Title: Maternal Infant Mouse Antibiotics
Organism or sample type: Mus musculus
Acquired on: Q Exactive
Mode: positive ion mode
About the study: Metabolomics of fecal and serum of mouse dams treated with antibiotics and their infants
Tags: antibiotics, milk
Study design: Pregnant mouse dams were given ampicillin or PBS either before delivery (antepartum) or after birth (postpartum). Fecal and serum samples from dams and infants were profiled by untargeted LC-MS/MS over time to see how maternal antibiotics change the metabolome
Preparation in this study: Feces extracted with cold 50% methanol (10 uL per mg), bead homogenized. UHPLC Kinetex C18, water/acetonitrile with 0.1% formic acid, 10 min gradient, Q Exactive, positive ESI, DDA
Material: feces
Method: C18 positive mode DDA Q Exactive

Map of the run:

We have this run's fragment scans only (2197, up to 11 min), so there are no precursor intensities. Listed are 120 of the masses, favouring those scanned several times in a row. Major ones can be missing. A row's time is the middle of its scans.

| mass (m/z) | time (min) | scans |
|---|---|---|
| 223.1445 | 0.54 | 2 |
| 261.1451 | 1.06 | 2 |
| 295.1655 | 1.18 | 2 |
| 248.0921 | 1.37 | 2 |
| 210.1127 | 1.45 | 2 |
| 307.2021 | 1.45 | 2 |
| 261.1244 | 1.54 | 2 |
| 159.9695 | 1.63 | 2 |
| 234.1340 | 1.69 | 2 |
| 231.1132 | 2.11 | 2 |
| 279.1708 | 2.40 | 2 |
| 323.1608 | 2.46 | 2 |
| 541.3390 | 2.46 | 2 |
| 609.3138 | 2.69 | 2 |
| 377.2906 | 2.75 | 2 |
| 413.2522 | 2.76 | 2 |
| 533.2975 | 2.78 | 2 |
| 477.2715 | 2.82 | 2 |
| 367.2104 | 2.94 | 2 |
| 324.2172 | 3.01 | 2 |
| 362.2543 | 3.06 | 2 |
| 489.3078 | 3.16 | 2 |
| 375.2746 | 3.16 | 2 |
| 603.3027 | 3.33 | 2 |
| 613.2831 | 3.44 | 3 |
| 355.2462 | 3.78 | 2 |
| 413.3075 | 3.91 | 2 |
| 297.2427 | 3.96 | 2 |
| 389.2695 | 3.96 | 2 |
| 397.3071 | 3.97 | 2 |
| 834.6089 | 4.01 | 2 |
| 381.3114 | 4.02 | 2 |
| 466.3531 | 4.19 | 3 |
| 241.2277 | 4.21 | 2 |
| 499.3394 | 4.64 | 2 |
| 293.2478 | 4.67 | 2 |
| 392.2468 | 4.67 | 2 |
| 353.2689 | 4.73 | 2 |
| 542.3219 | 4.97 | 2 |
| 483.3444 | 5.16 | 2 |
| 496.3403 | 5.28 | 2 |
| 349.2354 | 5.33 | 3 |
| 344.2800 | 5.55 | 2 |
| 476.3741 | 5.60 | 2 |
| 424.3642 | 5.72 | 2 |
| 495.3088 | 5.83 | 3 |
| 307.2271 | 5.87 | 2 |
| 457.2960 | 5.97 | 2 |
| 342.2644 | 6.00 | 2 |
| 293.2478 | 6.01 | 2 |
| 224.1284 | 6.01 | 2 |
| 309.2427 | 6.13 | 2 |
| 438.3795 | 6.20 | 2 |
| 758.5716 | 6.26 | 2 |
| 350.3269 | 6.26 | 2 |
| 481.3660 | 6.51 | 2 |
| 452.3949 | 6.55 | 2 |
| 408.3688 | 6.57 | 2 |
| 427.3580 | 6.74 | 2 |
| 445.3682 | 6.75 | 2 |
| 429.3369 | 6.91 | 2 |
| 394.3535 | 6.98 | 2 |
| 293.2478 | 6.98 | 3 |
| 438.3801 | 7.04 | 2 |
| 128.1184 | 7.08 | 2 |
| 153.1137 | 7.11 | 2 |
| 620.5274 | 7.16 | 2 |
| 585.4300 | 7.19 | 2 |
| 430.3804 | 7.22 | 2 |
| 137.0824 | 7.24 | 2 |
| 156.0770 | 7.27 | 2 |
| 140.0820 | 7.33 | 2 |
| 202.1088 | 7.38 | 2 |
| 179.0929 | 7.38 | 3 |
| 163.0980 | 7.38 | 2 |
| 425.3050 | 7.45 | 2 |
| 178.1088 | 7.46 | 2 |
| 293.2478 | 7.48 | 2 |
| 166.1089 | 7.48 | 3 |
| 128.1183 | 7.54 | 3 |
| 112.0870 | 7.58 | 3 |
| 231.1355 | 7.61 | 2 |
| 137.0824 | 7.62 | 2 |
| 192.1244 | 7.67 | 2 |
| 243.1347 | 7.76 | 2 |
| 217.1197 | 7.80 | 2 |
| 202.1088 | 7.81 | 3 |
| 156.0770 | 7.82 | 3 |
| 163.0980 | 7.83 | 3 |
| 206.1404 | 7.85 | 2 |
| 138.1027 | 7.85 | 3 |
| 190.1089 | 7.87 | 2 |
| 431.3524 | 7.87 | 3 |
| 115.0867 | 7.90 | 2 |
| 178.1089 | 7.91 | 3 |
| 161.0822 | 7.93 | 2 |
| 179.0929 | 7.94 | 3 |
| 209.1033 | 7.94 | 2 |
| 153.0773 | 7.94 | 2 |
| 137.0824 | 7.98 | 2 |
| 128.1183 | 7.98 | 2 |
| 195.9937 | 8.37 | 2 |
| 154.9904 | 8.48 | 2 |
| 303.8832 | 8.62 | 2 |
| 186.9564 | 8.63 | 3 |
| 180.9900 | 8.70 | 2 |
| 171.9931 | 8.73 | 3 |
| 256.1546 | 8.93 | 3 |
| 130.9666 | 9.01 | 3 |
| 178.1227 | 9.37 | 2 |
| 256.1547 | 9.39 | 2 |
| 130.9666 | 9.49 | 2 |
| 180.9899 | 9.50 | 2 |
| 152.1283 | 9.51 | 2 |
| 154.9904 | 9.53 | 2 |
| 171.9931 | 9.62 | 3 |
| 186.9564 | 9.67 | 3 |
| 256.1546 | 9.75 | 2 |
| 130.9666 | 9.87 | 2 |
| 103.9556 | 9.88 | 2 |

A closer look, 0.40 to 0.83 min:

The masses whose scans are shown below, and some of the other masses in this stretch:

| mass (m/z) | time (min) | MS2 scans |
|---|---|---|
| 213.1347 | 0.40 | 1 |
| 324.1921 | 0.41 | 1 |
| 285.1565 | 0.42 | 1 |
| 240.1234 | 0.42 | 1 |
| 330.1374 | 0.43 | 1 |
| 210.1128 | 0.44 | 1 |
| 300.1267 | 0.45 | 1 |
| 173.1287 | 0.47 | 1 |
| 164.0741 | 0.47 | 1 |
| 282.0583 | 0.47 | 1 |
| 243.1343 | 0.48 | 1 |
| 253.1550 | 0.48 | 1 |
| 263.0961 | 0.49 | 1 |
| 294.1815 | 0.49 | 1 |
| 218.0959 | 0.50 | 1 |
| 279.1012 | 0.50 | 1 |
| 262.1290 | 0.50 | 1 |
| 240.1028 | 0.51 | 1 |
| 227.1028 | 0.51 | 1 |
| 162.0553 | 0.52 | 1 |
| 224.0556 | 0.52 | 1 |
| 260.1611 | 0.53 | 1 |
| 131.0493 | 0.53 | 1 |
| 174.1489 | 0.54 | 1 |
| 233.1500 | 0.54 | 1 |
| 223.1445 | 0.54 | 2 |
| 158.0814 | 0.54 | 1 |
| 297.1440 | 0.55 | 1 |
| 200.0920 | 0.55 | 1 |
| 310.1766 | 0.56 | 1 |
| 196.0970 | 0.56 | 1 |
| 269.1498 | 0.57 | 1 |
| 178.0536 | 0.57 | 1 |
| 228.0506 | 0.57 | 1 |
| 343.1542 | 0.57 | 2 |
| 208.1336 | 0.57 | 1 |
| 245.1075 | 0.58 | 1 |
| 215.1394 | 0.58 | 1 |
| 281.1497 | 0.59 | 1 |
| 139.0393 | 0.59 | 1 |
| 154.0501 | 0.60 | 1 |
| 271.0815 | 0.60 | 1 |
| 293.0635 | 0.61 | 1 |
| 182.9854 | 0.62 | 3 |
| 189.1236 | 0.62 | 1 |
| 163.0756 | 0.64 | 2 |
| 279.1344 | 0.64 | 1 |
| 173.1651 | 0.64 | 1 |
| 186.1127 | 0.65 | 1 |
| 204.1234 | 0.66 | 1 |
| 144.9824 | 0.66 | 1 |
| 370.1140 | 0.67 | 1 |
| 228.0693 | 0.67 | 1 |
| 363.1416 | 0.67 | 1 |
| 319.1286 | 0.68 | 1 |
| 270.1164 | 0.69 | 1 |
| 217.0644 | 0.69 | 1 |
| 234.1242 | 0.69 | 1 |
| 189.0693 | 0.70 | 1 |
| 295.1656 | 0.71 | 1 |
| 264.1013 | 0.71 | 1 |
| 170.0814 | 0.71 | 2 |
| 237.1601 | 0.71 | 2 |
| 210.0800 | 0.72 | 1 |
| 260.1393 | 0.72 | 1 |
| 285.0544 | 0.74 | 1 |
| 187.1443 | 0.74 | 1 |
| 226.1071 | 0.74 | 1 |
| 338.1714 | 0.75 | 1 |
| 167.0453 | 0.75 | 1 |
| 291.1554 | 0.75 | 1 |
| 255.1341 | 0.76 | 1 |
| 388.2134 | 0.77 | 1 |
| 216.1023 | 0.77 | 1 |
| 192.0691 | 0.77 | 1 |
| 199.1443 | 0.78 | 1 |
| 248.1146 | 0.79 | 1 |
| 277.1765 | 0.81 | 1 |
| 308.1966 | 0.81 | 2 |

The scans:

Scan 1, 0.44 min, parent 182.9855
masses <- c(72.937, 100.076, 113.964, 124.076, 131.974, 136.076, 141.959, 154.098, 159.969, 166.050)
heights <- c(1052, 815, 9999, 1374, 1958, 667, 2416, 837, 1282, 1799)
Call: Likely inorganic or metal-containing ion. Confidence 0.80.

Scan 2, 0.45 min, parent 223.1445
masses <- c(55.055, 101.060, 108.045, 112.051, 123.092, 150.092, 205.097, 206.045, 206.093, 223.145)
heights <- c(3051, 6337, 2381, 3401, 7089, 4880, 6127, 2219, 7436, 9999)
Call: Best ion formula, uncertain: C12H19N2O2+. Confidence 0.53.

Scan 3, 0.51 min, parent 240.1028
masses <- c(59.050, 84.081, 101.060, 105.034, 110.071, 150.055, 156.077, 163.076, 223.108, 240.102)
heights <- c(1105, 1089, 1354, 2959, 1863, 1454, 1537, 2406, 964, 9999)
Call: Best ion formula, uncertain: C15H14NO2+. This scan alone may not settle the call.

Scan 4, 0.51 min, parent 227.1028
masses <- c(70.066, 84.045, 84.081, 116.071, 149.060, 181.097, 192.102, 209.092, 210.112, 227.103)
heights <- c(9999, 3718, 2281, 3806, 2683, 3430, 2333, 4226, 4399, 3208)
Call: Neutral losses: H2O to 209.092, CH2O2 to 181.097. [M+H]+ of C10H14N2O4; a weak lead is Cyclo(Pro-Glu), O=C(O)CCC1NC(=O)C2CCCN2C1=O or something close to it. Confidence 0.69.

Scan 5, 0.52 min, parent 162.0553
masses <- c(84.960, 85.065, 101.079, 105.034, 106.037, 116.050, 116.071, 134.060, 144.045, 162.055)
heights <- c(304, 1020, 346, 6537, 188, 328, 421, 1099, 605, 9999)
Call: Neutral losses: CO to 134.060. Ion formula C9H8NO2+; adduct and structure open. This scan alone may not settle the call. Confidence 0.98.

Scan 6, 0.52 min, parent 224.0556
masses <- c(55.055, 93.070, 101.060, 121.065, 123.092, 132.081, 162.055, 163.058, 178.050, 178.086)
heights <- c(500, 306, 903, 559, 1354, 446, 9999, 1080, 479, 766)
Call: C10H10NO5+; most likely C10H9NO5 as [M+H]+. No structure assigned. Confidence 0.82.
Ranked candidates for C10H9NO5 [M+H]+:
  2,3-dihydro-3,5-dihydroxy-2-oxo-3-indoleacetic acid, O=C(O)CC1(O)C(=O)Nc2ccc(O)cc21: 0.10
  something else: 0.90

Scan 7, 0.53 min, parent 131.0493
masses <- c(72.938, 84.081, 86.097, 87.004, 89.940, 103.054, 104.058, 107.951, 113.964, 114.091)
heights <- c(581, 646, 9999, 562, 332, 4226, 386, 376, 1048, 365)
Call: Neutral losses: CO to 103.054. Small ions: 103.054 C8H7+, 84.081 C5H10N+.

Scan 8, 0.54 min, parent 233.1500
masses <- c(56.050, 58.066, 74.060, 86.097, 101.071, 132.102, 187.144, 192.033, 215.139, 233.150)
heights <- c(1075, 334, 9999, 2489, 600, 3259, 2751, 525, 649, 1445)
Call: Neutral losses: CH2O2 to 187.144. C10H21N2O4+; most likely C10H20N2O4 as [M+H]+. No structure assigned. Confidence 0.98.

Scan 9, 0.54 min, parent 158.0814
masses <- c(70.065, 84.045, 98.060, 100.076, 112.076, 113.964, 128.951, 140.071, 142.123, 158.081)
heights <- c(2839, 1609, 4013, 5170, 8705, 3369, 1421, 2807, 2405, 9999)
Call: Neutral losses: H2O to 140.071, CH2O2 to 112.076, C2H4O2 to 98.060. C7H12NO3+; most likely C7H11NO3 as [M+H]+. No structure assigned. Confidence 0.80.
Ranked candidates for C7H11NO3 [M+H]+:
  N-acetylproline, CC(=O)N1CCCC1C(=O)O: 0.14
  something else: 0.86

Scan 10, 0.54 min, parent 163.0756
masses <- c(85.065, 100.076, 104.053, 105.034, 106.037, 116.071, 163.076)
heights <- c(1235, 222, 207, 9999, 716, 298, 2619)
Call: Ion formula C10H11O2+; adduct and structure open. Confidence 1.00.
Ranked candidates for C10H10O2 [M+H]+:
  Benzoylacetone, CC(=O)CC(=O)c1ccccc1: 0.48
  Allyl benzoate, C=CCOC(=O)c1ccccc1: 0.10
  something else: 0.42

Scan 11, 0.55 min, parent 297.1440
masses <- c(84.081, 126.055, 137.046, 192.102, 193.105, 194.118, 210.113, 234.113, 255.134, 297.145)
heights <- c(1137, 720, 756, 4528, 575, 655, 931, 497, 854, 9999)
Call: Neutral losses: C2H2O to 255.134. Best ion formula, uncertain: C14H21N2O5+. This ion alone may not settle the call. Confidence 0.51.

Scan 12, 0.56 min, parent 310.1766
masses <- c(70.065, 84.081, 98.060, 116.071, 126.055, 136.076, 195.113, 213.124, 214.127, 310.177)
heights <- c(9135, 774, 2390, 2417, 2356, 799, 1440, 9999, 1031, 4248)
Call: [M+H]+ of C15H23N3O4; probably Pro-Pro-Pro, O=C(O)C1CCCN1C(=O)C1CCCN1C(=O)C1CCCN1 or a near isomer. Confidence 0.77.

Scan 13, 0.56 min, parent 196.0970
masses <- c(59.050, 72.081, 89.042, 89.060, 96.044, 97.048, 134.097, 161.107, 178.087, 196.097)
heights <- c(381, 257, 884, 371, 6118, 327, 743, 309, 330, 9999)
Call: Ion formula C10H14NO3+; adduct and structure open. Confidence 0.97.

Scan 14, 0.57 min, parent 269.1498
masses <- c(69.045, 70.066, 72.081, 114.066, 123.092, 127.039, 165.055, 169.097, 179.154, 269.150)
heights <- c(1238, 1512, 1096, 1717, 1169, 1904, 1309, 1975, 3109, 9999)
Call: Ion formula C13H21N2O4+; adduct and structure open. Confidence 0.91.

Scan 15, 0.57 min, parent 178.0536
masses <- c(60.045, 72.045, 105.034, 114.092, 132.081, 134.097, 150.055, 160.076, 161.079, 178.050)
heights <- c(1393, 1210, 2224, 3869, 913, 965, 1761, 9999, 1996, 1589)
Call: C6H12NO3S+; most likely C6H11NO3S as [M+H]+. No structure assigned. Some main peaks are unassigned, so the spectrum may be mixed.

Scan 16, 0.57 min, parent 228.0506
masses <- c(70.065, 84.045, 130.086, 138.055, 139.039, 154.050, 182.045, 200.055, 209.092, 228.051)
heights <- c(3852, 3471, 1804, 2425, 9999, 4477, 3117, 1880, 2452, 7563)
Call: C9H10NO6+; most likely C9H9NO6 as [M+H]+. No structure assigned. Confidence 0.73.

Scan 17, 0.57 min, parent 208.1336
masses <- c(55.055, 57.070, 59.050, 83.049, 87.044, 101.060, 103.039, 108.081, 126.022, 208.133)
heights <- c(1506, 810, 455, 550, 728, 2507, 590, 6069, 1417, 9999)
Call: Ion formula C12H18NO2+; adduct and structure open. Confidence 1.00.

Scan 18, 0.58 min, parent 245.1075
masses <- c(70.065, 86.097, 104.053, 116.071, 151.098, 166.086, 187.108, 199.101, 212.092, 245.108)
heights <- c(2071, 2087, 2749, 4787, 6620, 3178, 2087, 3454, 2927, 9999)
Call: Neutral losses: CH2O2 to 199.101. Small ions: 166.086 C9H12NO2+, 151.098 C7H11N4+, 116.071 C5H10NO2+, 86.097 C5H12N+, 70.065 C4H8N+. Often a marker: 86.097 (leucine or isoleucine immonium), 70.065 (proline immonium); isomers are possible. Formula candidates: C9H17N4O2S+, score 0.16.

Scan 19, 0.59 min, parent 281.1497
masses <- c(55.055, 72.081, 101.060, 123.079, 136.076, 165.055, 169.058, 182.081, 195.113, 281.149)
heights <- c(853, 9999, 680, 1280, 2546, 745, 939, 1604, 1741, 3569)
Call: [M+H]+ of C14H20N2O4; probably Val-Tyr, CC(C)C(N)C(=O)NC(Cc1ccc(O)cc1)C(=O)O or a near isomer. Confidence 0.71. Likely class: Carboxylic acids and derivatives.

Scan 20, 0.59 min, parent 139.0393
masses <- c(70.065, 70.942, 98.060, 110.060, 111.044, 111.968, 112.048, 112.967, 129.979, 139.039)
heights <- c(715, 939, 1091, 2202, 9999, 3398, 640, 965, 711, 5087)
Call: Neutral losses: CO to 111.044. C7H7O3+; most likely C7H6O3 as [M+H]+. No structure assigned. Confidence 0.72.
Ranked candidates for C7H6O3 [M+H]+:
  COC1=CC(=O)C=CC1=O: 0.11
  4-methoxycyclohexa-3,5-diene-1,2-dione, COC1=CC(=O)C(=O)C=C1: 0.10
  2,5-Dihydroxybenzaldehyde, O=Cc1cc(O)ccc1O: 0.05
  2-hydroxy-5-methylcyclohexa-2,5-diene-1,4-dione, CC1=CC(=O)C(O)=CC1=O: 0.05
  something else: 0.69

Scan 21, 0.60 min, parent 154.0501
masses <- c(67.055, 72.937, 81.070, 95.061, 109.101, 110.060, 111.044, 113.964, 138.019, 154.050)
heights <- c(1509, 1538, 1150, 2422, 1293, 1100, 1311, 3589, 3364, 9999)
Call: Neutral losses: HNCO to 111.044, CO2 to 110.060. Best ion formula, uncertain: C7H8NO3+.

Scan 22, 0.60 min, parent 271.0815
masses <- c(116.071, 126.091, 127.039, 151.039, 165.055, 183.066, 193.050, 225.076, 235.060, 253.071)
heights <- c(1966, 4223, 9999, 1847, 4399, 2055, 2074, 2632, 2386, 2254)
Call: Neutral losses: H2O to 253.071, 2 H2O to 235.060, CH2O2 to 225.076. Small ions: 127.039 C6H7O3+, 116.071 C5H10NO2+.

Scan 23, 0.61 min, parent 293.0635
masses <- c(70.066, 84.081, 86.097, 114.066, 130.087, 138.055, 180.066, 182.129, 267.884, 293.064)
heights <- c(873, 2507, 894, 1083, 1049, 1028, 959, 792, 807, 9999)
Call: Small ions: 138.055 C7H8NO2+, 130.087 C6H12NO2+, 114.066 C4H8N3O+, 86.097 C5H12N+, 84.081 C5H10N+. Often a marker: 86.097 (leucine or isoleucine immonium), 84.081 (lysine or pipecolate immonium); isomers are possible.

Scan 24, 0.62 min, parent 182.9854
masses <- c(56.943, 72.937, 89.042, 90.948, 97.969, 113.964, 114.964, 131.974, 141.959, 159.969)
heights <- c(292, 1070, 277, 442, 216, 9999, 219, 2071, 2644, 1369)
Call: Likely inorganic or metal-containing ion. Confidence 0.80.

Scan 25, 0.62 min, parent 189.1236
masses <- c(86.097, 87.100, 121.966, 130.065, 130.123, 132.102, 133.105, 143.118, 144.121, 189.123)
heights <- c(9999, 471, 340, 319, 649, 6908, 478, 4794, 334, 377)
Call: C8H17N2O3+; most likely C8H16N2O3 as [M+H]+. No structure assigned. Confidence 0.95. Likely class: Carboxylic acids and derivatives.
Ranked candidates for C8H16N2O3 [M+H]+:
  Gly-Ile, CCC(C)C(NC(=O)CN)C(=O)O: 0.15
  Gly-Leu, CC(C)CC(NC(=O)CN)C(=O)O: 0.12
  something else: 0.73

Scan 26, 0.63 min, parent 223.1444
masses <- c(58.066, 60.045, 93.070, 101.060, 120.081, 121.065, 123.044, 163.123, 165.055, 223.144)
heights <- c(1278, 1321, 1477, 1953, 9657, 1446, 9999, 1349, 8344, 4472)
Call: Neutral losses: C2H4O2 to 163.123. Best ion formula, uncertain: C12H19N2O2+. Confidence 0.80.

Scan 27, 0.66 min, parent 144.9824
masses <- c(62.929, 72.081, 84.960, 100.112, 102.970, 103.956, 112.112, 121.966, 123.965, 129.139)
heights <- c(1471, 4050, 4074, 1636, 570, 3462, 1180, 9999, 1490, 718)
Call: Likely inorganic or metal-containing ion. Confidence 0.80.

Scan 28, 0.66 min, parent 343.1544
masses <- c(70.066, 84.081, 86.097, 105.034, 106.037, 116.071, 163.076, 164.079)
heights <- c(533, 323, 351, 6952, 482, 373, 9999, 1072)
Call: [M+H]+ of C20H22O5; best candidate, uncertain: Di(propylene glycol) dibenzoate, CC(COCC(C)OC(=O)c1ccccc1)OC(=O)c1ccccc1. Confidence 0.61. Likely class: Benzene and substituted derivatives.
Ranked candidates for C20H22O5 [M+H]+:
  Di(propylene glycol) dibenzoate, CC(COCC(C)OC(=O)c1ccccc1)OC(=O)c1ccccc1: 0.61
  2-(2-benzoyloxypropoxy)propyl benzoate, CC(COC(=O)c1ccccc1)OCC(C)OC(=O)c1ccccc1: 0.11
  3-(3-benzoyloxypropoxy)propyl benzoate, O=C(OCCCOCCCOC(=O)c1ccccc1)c1ccccc1: 0.10
  2-(1-benzoyloxypropan-2-yloxy)propyl benzoate, CC(COC(=O)c1ccccc1)OC(C)COC(=O)c1ccccc1: 0.09
  something else: 0.09

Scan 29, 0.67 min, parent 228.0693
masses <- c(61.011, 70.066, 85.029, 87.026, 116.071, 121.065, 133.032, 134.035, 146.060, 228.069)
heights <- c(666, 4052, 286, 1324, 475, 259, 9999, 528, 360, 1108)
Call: Best ion formula, uncertain: C10H14NO3S+. Confidence 0.70.
Ranked candidates for C10H14NO3S [M]+:
  CSCCC(C(=O)O)[n+]1cccc(O)c1 (in silico): 0.17
  something else: 0.83

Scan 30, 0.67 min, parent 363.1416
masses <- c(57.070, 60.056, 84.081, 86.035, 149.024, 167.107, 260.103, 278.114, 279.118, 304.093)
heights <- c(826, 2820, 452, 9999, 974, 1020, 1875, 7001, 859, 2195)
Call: Small ions: 167.107 C10H15O2+, 57.070 C4H9+.

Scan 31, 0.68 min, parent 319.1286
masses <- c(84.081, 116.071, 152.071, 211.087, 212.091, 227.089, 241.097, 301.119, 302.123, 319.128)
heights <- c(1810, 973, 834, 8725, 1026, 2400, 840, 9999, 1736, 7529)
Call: Neutral losses: H2O to 301.119. C16H19N2O5+; most likely C16H18N2O5 as [M+H]+. No structure assigned. Confidence 0.78.
Ranked candidates for C16H18N2O5 [M+H]+:
  1-(9H-pyrido[3,4-b]indol-1-yl)pentane-1,2,3,4,5-pentol, OCC(O)C(O)C(O)C(O)c1nccc2c1[nH]c1ccccc12 (in silico): 0.11
  OCc1cc2c([nH]c3ccccc32)c(C(O)C(O)C(O)CO)n1: 0.06
  1-(1H-perimidin-2-yl)pentane-1,2,3,4,5-pentol, OCC(O)C(O)C(O)C(O)C1=Nc2cccc3cccc(c23)N1: 0.04
  something else: 0.79

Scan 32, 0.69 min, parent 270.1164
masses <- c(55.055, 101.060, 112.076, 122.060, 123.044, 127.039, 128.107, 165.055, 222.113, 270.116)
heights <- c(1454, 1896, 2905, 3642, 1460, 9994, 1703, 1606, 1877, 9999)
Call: Neutral losses: CH4S to 222.113. Small ions: 128.107 C7H14NO+, 127.039 C6H7O3+, 122.060 C7H8NO+, 112.076 C6H10NO+, 101.060 C5H9O2+. Formula candidates: C13H20NO3S+, score 0.80. Top candidate: [M+H]+ of C13H19NO3S.

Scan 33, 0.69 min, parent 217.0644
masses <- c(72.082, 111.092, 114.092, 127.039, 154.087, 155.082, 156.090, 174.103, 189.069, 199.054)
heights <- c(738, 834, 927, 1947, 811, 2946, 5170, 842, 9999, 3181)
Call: C8H13N2O3S+; most likely C8H12N2O3S as [M+H]+. No structure assigned. Confidence 0.76.

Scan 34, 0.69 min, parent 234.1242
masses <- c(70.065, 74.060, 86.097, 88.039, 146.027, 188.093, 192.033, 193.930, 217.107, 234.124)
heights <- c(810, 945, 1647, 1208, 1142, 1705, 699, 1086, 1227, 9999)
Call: C12H16N3O2+; most likely C12H15N3O2 as [M+H]+. No structure assigned. This scan alone may not settle the call. Confidence 0.77.

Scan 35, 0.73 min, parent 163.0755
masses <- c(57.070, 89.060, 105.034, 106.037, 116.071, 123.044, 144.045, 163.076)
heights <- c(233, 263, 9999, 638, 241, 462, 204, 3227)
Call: Ion formula C10H11O2+; adduct and structure open. May be an in-source fragment. Confidence 1.00.

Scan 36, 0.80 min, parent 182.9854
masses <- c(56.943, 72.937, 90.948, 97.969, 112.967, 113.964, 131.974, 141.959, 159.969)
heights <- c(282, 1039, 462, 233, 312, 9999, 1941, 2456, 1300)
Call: Likely inorganic or metal-containing ion. Confidence 0.80.

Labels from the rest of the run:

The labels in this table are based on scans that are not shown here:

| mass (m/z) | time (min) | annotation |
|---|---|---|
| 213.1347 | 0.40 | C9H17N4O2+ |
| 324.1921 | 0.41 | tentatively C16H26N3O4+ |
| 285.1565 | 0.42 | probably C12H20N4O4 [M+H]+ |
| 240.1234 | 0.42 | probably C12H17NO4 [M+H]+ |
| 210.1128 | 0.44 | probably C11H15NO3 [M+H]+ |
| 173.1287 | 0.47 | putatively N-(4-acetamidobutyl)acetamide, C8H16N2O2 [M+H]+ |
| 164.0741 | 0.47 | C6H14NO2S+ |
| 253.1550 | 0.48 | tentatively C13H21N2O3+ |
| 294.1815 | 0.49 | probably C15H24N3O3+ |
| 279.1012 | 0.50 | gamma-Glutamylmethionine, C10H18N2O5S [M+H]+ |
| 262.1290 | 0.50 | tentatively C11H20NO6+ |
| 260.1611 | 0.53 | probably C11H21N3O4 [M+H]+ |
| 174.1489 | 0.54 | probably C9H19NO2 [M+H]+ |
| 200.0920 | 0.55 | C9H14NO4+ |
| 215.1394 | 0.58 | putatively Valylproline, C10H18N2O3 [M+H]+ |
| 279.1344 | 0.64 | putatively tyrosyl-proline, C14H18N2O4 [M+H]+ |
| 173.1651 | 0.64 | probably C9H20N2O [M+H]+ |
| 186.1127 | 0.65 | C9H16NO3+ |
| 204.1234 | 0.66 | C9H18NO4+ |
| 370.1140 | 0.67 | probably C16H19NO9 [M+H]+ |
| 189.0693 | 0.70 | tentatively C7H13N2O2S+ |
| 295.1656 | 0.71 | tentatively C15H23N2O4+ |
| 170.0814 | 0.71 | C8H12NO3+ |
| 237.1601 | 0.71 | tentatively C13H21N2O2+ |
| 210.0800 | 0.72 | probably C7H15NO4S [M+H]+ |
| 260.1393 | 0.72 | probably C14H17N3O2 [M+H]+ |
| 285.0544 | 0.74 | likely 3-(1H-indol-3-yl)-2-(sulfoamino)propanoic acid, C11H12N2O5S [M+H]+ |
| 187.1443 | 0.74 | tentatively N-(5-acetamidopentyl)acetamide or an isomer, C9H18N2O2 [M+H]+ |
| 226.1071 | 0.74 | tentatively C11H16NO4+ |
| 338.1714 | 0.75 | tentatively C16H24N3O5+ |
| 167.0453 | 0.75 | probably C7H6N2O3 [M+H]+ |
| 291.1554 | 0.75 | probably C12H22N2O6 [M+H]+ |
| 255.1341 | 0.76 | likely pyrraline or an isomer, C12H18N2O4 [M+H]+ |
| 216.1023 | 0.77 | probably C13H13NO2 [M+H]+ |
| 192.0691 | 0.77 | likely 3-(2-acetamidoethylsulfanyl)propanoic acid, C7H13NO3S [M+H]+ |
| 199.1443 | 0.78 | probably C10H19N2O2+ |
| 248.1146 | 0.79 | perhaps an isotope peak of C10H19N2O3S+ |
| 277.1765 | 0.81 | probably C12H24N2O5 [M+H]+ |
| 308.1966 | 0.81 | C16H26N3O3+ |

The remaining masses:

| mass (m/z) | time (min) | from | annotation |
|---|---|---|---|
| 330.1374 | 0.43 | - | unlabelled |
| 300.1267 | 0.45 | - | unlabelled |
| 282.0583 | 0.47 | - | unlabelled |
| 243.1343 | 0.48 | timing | probably [M+H-NH3]+ of the molecule that gives 260.1611 (C11H21N3O4) |
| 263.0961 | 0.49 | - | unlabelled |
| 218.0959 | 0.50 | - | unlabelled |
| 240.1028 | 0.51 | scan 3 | tentatively C15H14NO2+ |
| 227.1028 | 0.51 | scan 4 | tentatively Cyclo(Pro-Glu) or an isomer, C10H14N2O4 [M+H]+ |
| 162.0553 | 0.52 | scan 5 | probably C9H8NO2+ |
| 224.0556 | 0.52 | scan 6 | probably C10H9NO5 [M+H]+ |
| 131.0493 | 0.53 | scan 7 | unlabelled |
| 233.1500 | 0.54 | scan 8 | probably C10H20N2O4 [M+H]+ |
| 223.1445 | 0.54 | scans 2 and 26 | tentatively C12H19N2O2+ |
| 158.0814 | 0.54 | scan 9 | probably C7H11NO3 [M+H]+ |
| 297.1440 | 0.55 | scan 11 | tentatively C14H21N2O5+ |
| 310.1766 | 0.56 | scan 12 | likely Pro-Pro-Pro or an isomer, C15H23N3O4 [M+H]+ |
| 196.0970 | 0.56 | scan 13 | C10H14NO3+ |
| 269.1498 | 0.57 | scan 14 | C13H21N2O4+ |
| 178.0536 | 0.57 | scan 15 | probably C6H11NO3S [M+H]+ (the spectrum may be mixed) |
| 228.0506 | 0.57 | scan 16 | probably C9H9NO6 [M+H]+ |
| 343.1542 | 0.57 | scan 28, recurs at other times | tentatively Di(propylene glycol) dibenzoate, C20H22O5 [M+H]+, usually a lab contaminant (perhaps background, or a peak's tail) |
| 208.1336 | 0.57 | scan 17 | C12H18NO2+ |
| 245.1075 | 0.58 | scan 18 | unlabelled |
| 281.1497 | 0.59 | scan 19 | likely Val-Tyr or an isomer, C14H20N2O4 [M+H]+ |
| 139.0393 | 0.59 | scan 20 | probably C7H6O3 [M+H]+ |
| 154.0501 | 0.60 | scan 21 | tentatively C7H8NO3+ |
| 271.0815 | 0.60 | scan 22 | unlabelled |
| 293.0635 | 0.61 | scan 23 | unlabelled |
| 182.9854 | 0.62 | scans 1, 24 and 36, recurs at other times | probably an inorganic or metal-containing ion (perhaps background, or a peak's tail) |
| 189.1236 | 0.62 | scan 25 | probably C8H16N2O3 [M+H]+ |
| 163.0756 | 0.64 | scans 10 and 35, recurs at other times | C10H11O2+ (perhaps background, or a peak's tail) |
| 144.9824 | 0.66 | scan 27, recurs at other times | probably an inorganic or metal-containing ion (perhaps background, or a peak's tail) |
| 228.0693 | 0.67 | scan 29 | tentatively C10H14NO3S+ |
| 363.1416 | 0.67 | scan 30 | unlabelled |
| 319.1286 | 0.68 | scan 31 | probably C16H18N2O5 [M+H]+ |
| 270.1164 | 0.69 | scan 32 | unlabelled |
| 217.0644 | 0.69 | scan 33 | probably C8H12N2O3S [M+H]+ |
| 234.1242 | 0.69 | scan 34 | probably C12H15N3O2 [M+H]+ |
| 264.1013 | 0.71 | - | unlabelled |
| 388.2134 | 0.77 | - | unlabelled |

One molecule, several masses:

- At 0.53 min, 2 masses probably come from one molecule, C11H21N3O4: 260.1611 [M+H]+ and 243.1343 [M+H-NH3]+.